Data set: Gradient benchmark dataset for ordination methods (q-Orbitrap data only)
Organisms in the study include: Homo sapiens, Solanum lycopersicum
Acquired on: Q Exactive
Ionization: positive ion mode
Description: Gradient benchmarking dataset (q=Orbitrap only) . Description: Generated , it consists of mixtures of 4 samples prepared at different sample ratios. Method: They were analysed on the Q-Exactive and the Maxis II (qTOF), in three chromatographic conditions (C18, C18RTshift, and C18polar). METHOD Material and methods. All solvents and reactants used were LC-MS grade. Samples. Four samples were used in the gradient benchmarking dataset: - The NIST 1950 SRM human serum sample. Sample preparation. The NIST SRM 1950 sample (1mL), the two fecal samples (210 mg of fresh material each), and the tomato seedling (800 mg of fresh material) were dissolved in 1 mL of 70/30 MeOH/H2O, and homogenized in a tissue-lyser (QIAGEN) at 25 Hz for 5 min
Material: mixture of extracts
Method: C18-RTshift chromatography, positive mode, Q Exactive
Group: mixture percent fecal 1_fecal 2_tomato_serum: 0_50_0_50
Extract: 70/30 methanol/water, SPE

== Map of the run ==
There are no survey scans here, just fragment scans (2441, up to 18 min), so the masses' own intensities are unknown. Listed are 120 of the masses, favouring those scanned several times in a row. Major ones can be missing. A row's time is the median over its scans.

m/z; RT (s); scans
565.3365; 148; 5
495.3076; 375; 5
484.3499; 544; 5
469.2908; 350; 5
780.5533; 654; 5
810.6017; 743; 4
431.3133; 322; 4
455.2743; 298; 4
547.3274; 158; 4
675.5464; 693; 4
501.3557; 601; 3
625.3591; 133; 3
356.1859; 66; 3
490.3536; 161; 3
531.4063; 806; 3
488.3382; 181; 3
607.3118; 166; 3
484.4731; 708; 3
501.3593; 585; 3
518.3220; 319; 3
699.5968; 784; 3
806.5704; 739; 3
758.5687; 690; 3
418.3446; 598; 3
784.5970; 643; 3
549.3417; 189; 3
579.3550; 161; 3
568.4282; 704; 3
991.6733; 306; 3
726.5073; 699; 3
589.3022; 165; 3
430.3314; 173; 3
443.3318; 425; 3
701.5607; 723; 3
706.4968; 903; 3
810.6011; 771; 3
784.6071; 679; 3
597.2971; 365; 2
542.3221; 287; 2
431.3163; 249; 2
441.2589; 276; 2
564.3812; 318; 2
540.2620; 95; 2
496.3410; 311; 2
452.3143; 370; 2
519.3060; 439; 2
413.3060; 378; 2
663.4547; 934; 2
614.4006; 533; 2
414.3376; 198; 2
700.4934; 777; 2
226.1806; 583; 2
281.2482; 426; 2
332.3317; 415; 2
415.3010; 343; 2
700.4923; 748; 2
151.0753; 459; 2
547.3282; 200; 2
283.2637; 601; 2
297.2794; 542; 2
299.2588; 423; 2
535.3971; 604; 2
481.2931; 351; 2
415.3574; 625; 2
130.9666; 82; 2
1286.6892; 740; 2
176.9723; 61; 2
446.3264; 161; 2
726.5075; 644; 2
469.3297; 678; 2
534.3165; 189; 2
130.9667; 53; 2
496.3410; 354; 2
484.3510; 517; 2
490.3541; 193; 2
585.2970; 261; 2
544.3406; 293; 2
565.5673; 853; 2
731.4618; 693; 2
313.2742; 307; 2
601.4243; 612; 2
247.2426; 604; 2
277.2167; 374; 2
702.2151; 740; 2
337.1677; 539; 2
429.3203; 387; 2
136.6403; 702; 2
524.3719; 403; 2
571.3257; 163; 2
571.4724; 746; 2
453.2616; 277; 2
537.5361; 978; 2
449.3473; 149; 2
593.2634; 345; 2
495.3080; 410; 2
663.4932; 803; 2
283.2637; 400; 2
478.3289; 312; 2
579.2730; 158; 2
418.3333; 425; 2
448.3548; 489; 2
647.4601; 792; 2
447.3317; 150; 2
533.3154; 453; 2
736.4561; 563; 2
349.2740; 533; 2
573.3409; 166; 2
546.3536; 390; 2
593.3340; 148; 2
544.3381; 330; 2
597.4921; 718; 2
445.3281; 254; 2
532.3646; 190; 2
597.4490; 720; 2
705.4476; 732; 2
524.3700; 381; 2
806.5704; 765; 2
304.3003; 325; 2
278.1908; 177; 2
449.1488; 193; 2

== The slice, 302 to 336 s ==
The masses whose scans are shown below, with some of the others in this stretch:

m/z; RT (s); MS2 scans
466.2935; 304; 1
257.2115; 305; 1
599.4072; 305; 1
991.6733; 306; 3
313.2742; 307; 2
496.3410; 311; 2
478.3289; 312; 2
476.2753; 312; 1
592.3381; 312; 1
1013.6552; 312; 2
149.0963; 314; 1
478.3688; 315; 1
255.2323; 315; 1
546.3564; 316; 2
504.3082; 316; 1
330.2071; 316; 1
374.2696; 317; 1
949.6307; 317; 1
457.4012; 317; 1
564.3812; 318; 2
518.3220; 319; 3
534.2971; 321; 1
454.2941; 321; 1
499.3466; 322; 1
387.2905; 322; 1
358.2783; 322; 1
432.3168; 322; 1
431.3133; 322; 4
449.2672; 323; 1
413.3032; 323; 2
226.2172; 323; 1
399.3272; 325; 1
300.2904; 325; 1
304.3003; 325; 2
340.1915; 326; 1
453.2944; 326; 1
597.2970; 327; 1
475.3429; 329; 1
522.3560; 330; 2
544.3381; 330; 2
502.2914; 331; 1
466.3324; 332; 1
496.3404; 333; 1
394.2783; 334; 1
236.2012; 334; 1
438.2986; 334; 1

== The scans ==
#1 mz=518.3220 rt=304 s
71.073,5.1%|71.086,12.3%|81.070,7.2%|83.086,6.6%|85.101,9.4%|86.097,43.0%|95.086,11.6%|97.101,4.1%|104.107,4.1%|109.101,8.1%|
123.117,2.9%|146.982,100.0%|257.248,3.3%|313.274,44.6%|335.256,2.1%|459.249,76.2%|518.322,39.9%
The ion is C24H50NNaO7P+. Confidence 1.00. Class: Glycerophospholipids. May be an in-source fragment.

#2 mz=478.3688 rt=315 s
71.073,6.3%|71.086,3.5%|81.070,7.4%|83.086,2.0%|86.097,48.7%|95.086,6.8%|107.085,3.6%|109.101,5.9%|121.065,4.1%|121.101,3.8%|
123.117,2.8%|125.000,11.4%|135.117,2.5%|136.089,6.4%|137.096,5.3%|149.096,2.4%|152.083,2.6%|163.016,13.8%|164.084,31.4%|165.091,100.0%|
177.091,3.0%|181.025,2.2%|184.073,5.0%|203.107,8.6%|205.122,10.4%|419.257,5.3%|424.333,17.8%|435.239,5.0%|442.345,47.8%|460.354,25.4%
Fragments with one fitting formula: 165.091 C10H13O2+, 109.101 C8H13+, 95.086 C7H11+, 86.097 C5H12N+, 81.070 C6H9+. No formula scored well. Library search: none.

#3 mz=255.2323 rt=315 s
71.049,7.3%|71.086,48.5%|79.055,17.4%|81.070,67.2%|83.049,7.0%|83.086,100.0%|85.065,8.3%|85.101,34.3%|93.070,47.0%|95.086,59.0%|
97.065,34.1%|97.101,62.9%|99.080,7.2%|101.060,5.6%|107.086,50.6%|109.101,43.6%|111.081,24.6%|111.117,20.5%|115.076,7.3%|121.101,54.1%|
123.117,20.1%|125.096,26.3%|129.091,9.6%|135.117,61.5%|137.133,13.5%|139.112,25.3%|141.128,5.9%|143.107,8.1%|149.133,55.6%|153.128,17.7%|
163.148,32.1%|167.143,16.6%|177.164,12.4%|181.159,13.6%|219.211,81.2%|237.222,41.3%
Peaks explained: 219.211 C16H27+, 135.117 C10H15+, 97.101 C7H13+, 95.086 C7H11+, 83.086 C6H11+, 81.070 C6H9+. The ion is C16H31O2+. Confidence 1.00. Class: Fatty Acyls.

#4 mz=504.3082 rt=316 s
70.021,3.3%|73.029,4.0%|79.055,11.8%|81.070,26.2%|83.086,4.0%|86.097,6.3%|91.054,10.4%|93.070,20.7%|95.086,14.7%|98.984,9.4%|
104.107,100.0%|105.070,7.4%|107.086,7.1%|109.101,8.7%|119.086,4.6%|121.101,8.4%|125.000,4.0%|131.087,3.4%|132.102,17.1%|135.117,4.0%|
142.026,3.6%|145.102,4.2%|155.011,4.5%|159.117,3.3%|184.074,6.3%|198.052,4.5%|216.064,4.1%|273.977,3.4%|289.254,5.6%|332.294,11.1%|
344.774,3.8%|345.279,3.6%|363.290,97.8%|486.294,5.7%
The ion is C25H47NO7P+. Confidence 1.00.

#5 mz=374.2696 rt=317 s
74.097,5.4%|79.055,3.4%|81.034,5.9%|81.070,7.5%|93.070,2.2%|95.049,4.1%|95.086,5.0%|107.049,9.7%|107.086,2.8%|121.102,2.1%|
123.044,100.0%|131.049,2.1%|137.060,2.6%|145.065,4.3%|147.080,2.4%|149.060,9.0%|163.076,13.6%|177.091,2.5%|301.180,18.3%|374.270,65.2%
Fragment formulas: 301.180 C19H25O3+, 163.076 C10H11O2+, 123.044 C7H7O2+. The ion is C23H36NO3+. Confidence 1.00.

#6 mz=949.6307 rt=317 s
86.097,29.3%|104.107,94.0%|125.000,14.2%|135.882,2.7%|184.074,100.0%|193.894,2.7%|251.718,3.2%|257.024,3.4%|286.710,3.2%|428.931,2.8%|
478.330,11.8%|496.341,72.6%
Fragments with one fitting formula: 104.107 C5H14NO+, 86.097 C5H12N+. Commonly read as 104.107 (choline), though other structures fit. No formula scored well. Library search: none.

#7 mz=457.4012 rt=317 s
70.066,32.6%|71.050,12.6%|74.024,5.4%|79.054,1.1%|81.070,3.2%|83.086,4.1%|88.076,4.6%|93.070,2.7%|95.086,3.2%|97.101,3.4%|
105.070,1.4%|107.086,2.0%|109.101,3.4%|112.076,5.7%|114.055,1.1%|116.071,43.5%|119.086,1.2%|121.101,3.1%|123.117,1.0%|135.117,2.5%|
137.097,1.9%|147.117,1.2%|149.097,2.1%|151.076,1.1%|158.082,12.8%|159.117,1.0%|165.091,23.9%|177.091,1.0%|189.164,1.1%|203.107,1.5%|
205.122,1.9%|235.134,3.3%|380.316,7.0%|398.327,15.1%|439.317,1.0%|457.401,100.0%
Neutral losses: C3H9N to 398.327. Fragments with one fitting formula: 165.091 C10H13O2+, 158.082 C7H12NO3+, 116.071 C5H10NO2+, 71.050 C4H7O+, 70.066 C4H8N+. Commonly read as 70.066 (proline immonium), though other structures fit. Ranked ion formulas (unconfirmed): C26H53N2O4+, score 0.69. The first would be C26H52N2O4 as [M+H]+. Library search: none.

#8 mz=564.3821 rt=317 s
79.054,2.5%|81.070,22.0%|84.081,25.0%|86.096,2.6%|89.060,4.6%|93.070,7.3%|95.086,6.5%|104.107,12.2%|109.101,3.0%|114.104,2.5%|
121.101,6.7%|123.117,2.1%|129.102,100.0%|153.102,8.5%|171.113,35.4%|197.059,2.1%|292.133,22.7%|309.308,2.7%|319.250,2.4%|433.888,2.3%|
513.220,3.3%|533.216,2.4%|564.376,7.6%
Fragments with one fitting formula: 171.113 C8H15N2O2+, 129.102 C6H13N2O+, 104.107 C5H14NO+, 84.081 C5H10N+, 81.070 C6H9+. Commonly read as 84.081 (lysine or pipecolate immonium), though other structures fit. No formula scored well. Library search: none.

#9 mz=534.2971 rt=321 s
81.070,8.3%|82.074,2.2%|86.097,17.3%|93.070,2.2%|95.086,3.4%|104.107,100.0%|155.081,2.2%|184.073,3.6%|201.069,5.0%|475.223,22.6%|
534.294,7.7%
Neutral losses: C3H9N to 475.223. Probably LPC 16:0, C24H50NO7P, as [M+K]+. Confidence 0.80.

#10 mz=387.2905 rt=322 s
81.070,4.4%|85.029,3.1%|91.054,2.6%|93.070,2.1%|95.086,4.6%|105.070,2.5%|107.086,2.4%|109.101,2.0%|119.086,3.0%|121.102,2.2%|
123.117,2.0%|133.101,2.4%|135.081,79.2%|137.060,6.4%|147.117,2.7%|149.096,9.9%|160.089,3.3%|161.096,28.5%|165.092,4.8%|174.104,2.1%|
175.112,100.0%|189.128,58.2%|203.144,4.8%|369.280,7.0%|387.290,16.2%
The ion is C25H39O3+. Confidence 0.96.

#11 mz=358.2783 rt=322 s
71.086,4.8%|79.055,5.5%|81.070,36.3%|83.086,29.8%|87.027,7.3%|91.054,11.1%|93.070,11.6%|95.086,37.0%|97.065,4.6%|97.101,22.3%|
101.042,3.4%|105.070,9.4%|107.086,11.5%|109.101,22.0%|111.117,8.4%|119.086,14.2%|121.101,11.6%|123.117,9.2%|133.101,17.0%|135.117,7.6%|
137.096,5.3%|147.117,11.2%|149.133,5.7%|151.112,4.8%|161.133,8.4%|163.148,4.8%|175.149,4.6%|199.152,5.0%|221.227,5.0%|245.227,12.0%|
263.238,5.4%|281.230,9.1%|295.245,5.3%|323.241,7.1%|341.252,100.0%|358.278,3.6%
Formula only (level 4): C20H39NO2S, [M+H]+.

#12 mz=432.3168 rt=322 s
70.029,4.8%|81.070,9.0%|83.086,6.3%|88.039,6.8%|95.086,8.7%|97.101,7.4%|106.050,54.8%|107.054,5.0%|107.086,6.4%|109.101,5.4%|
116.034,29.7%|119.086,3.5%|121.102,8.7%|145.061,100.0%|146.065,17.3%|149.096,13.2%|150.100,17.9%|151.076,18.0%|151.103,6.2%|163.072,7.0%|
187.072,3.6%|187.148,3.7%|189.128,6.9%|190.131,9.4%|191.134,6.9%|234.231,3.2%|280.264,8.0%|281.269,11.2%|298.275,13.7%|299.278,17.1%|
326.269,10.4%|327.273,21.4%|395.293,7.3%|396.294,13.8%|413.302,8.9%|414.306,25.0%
Neutral losses: H2O to 414.306. Tentative composition C22H43N2O6+. What was isolated is the M+1 isotope of that ion. Confidence 0.60.

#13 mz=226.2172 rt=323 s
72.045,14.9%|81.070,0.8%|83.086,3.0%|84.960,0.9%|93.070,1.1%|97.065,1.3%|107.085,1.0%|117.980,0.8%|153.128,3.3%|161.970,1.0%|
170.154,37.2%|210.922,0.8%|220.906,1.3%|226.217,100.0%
Neutral losses: C4H8 to 170.154. A weak lead: FA 10:1 amide of isobutylamine, C14H27NO, [M+H]+. Confidence 0.68.

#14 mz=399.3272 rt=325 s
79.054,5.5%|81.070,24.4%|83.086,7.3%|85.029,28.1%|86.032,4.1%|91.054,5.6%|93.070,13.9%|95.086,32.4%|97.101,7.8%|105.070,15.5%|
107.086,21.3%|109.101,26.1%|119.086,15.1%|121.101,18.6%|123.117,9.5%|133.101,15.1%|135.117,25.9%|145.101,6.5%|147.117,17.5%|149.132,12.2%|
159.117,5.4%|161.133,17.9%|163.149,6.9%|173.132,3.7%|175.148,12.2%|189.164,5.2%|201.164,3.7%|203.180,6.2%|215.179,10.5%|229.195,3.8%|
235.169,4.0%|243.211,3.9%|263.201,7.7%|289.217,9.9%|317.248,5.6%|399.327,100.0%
Peaks explained: 161.133 C12H17+, 135.117 C10H15+, 109.101 C8H13+, 107.086 C8H11+, 95.086 C7H11+, 81.070 C6H9+. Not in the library, but it fragments like FA 22:5 offset by +68.0626 = +C5H8. Ion C27H43O2+, neutral C27H42O2. The formula is firmer than the structure.

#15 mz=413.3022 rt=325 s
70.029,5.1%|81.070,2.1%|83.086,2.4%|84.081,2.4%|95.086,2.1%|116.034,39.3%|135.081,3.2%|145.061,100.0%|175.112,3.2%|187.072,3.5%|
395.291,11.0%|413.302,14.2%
The ion is C22H41N2O5+. Confidence 0.99.

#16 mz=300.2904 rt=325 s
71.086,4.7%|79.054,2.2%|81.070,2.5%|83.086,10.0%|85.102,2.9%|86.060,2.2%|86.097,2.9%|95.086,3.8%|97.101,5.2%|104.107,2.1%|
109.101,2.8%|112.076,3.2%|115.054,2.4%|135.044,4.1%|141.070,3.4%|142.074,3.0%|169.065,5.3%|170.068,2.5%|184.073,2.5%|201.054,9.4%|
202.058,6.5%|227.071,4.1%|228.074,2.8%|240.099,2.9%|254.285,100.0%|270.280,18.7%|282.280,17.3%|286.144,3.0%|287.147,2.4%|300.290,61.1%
Assigned product ions: 282.280 C18H36NO+, 270.280 C17H36NO+, 254.285 C17H36N+, 83.086 C6H11+. Ion C18H38NO2+, likely [M+H]+ of C18H37NO2; structure open. Confidence 0.80.
Chance of each structure for C18H37NO2 [M+H]+:
2-aminooctadecanoic acid, CCCCCCCCCCCCCCCCC(N)C(=O)O 0.06
3-dehydro-sphinganine, CCCCCCCCCCCCCCCC(=O)C(N)CO 0.05
something else 0.89

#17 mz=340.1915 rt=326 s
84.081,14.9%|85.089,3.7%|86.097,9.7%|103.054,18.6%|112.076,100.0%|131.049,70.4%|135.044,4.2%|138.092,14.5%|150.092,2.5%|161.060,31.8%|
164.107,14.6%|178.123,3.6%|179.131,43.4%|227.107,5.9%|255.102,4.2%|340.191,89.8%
Fragments: 164.107 C10H14NO+, 161.060 C10H9O2+, 131.049 C9H7O+, 112.076 C6H10NO+, 103.054 C8H7+, 84.081 C5H10N+. The ion is C21H26NO3+. Confidence 0.99.

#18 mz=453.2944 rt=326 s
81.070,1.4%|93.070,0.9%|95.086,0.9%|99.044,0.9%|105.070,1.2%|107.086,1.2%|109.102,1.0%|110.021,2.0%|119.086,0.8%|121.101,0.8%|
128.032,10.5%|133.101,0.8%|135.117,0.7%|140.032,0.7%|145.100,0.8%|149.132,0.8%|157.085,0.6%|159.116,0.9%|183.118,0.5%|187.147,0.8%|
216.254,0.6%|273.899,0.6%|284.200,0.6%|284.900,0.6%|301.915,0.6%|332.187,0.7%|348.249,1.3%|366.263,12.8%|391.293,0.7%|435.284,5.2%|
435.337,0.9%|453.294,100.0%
Ion C22H42N2NaO6+, likely [M+Na]+ of C22H42N2O6; structure open. Confidence 0.95. Class: Carboxylic acids and derivatives.

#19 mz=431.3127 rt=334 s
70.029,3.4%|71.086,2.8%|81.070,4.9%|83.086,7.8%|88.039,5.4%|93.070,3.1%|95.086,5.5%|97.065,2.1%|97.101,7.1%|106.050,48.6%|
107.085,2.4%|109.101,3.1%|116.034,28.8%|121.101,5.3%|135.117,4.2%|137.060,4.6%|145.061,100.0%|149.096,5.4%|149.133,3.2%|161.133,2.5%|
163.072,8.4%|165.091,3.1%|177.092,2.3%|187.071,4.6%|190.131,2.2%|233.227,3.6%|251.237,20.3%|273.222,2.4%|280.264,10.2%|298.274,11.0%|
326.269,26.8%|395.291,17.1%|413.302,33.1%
Comes out with scan 18, and together they fit one molecule, C22H42N2O6, as [M+Na]+ there and [M+H]+ here. The ion is then C22H43N2O6+.

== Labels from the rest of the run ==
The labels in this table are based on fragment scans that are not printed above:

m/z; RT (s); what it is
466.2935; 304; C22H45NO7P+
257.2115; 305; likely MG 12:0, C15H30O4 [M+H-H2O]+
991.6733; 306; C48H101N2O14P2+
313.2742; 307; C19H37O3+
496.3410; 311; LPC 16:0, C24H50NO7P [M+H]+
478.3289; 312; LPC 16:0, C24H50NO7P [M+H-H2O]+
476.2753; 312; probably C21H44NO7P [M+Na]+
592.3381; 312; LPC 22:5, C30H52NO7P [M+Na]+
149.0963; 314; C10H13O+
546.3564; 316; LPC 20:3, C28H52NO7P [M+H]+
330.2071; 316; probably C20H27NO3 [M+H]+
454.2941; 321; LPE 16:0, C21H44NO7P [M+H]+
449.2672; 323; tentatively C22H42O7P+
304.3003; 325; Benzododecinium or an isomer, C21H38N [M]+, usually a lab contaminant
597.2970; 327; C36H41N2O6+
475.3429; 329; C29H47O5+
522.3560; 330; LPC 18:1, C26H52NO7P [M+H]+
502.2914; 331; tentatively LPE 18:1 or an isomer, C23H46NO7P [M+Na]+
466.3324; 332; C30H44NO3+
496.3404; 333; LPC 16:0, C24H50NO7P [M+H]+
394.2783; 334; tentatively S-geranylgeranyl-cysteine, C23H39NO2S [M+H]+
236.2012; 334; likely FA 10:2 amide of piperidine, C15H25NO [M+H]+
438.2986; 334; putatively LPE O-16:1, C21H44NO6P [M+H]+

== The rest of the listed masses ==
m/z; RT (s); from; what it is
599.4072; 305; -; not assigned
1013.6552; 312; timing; probably [2M+Na]+ of the molecule that gives 496.3410 (LPC 16:0)
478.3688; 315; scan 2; not assigned
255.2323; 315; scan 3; C16H31O2+
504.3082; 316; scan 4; C25H47NO7P+
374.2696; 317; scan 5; C23H36NO3+
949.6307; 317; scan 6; not assigned
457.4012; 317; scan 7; not assigned
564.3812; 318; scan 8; not assigned
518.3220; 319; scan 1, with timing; probably [M+Na]+ of the molecule that gives 534.2971 (likely LPC 16:0)
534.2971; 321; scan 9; likely LPC 16:0, C24H50NO7P [M+K]+
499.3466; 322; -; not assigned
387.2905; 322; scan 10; C25H39O3+
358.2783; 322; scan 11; probably C20H39NO2S [M+H]+
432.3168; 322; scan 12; perhaps an isotope peak of C22H43N2O6+
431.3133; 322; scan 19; probably C22H42N2O6 [M+H]+
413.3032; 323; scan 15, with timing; probably [M+H-H2O]+ of the molecule that gives 431.3133 (C22H42N2O6)
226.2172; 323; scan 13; tentatively FA 10:1 amide of isobutylamine, C14H27NO [M+H]+
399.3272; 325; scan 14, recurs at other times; C27H43O2+ (perhaps background, or a peak's tail)
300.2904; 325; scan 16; probably C18H37NO2 [M+H]+
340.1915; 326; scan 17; C21H26NO3+
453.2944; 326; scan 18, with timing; probably [M+Na]+ of the molecule that gives 431.3133 (C22H42N2O6)
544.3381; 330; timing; probably [M+Na]+ of the molecule that gives 522.3560 (LPC 18:1)

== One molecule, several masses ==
- At 311 s, 2 masses probably come from one molecule, LPC 16:0 (C24H50NO7P): 496.3410 [M+H]+ and 1013.6552 [2M+Na]+.
- At 321 s, 2 masses probably come from one molecule, likely LPC 16:0 (C24H50NO7P): 534.2971 [M+K]+ and 518.3220 [M+Na]+.
- At 322 s, 3 masses probably come from one molecule, C22H42N2O6: 431.3133 [M+H]+, 453.2944 [M+Na]+ and 413.3032 [M+H-H2O]+.
- At 330 s, 2 masses probably come from one molecule, LPC 18:1 (C26H52NO7P): 522.3560 [M+H]+ and 544.3381 [M+Na]+.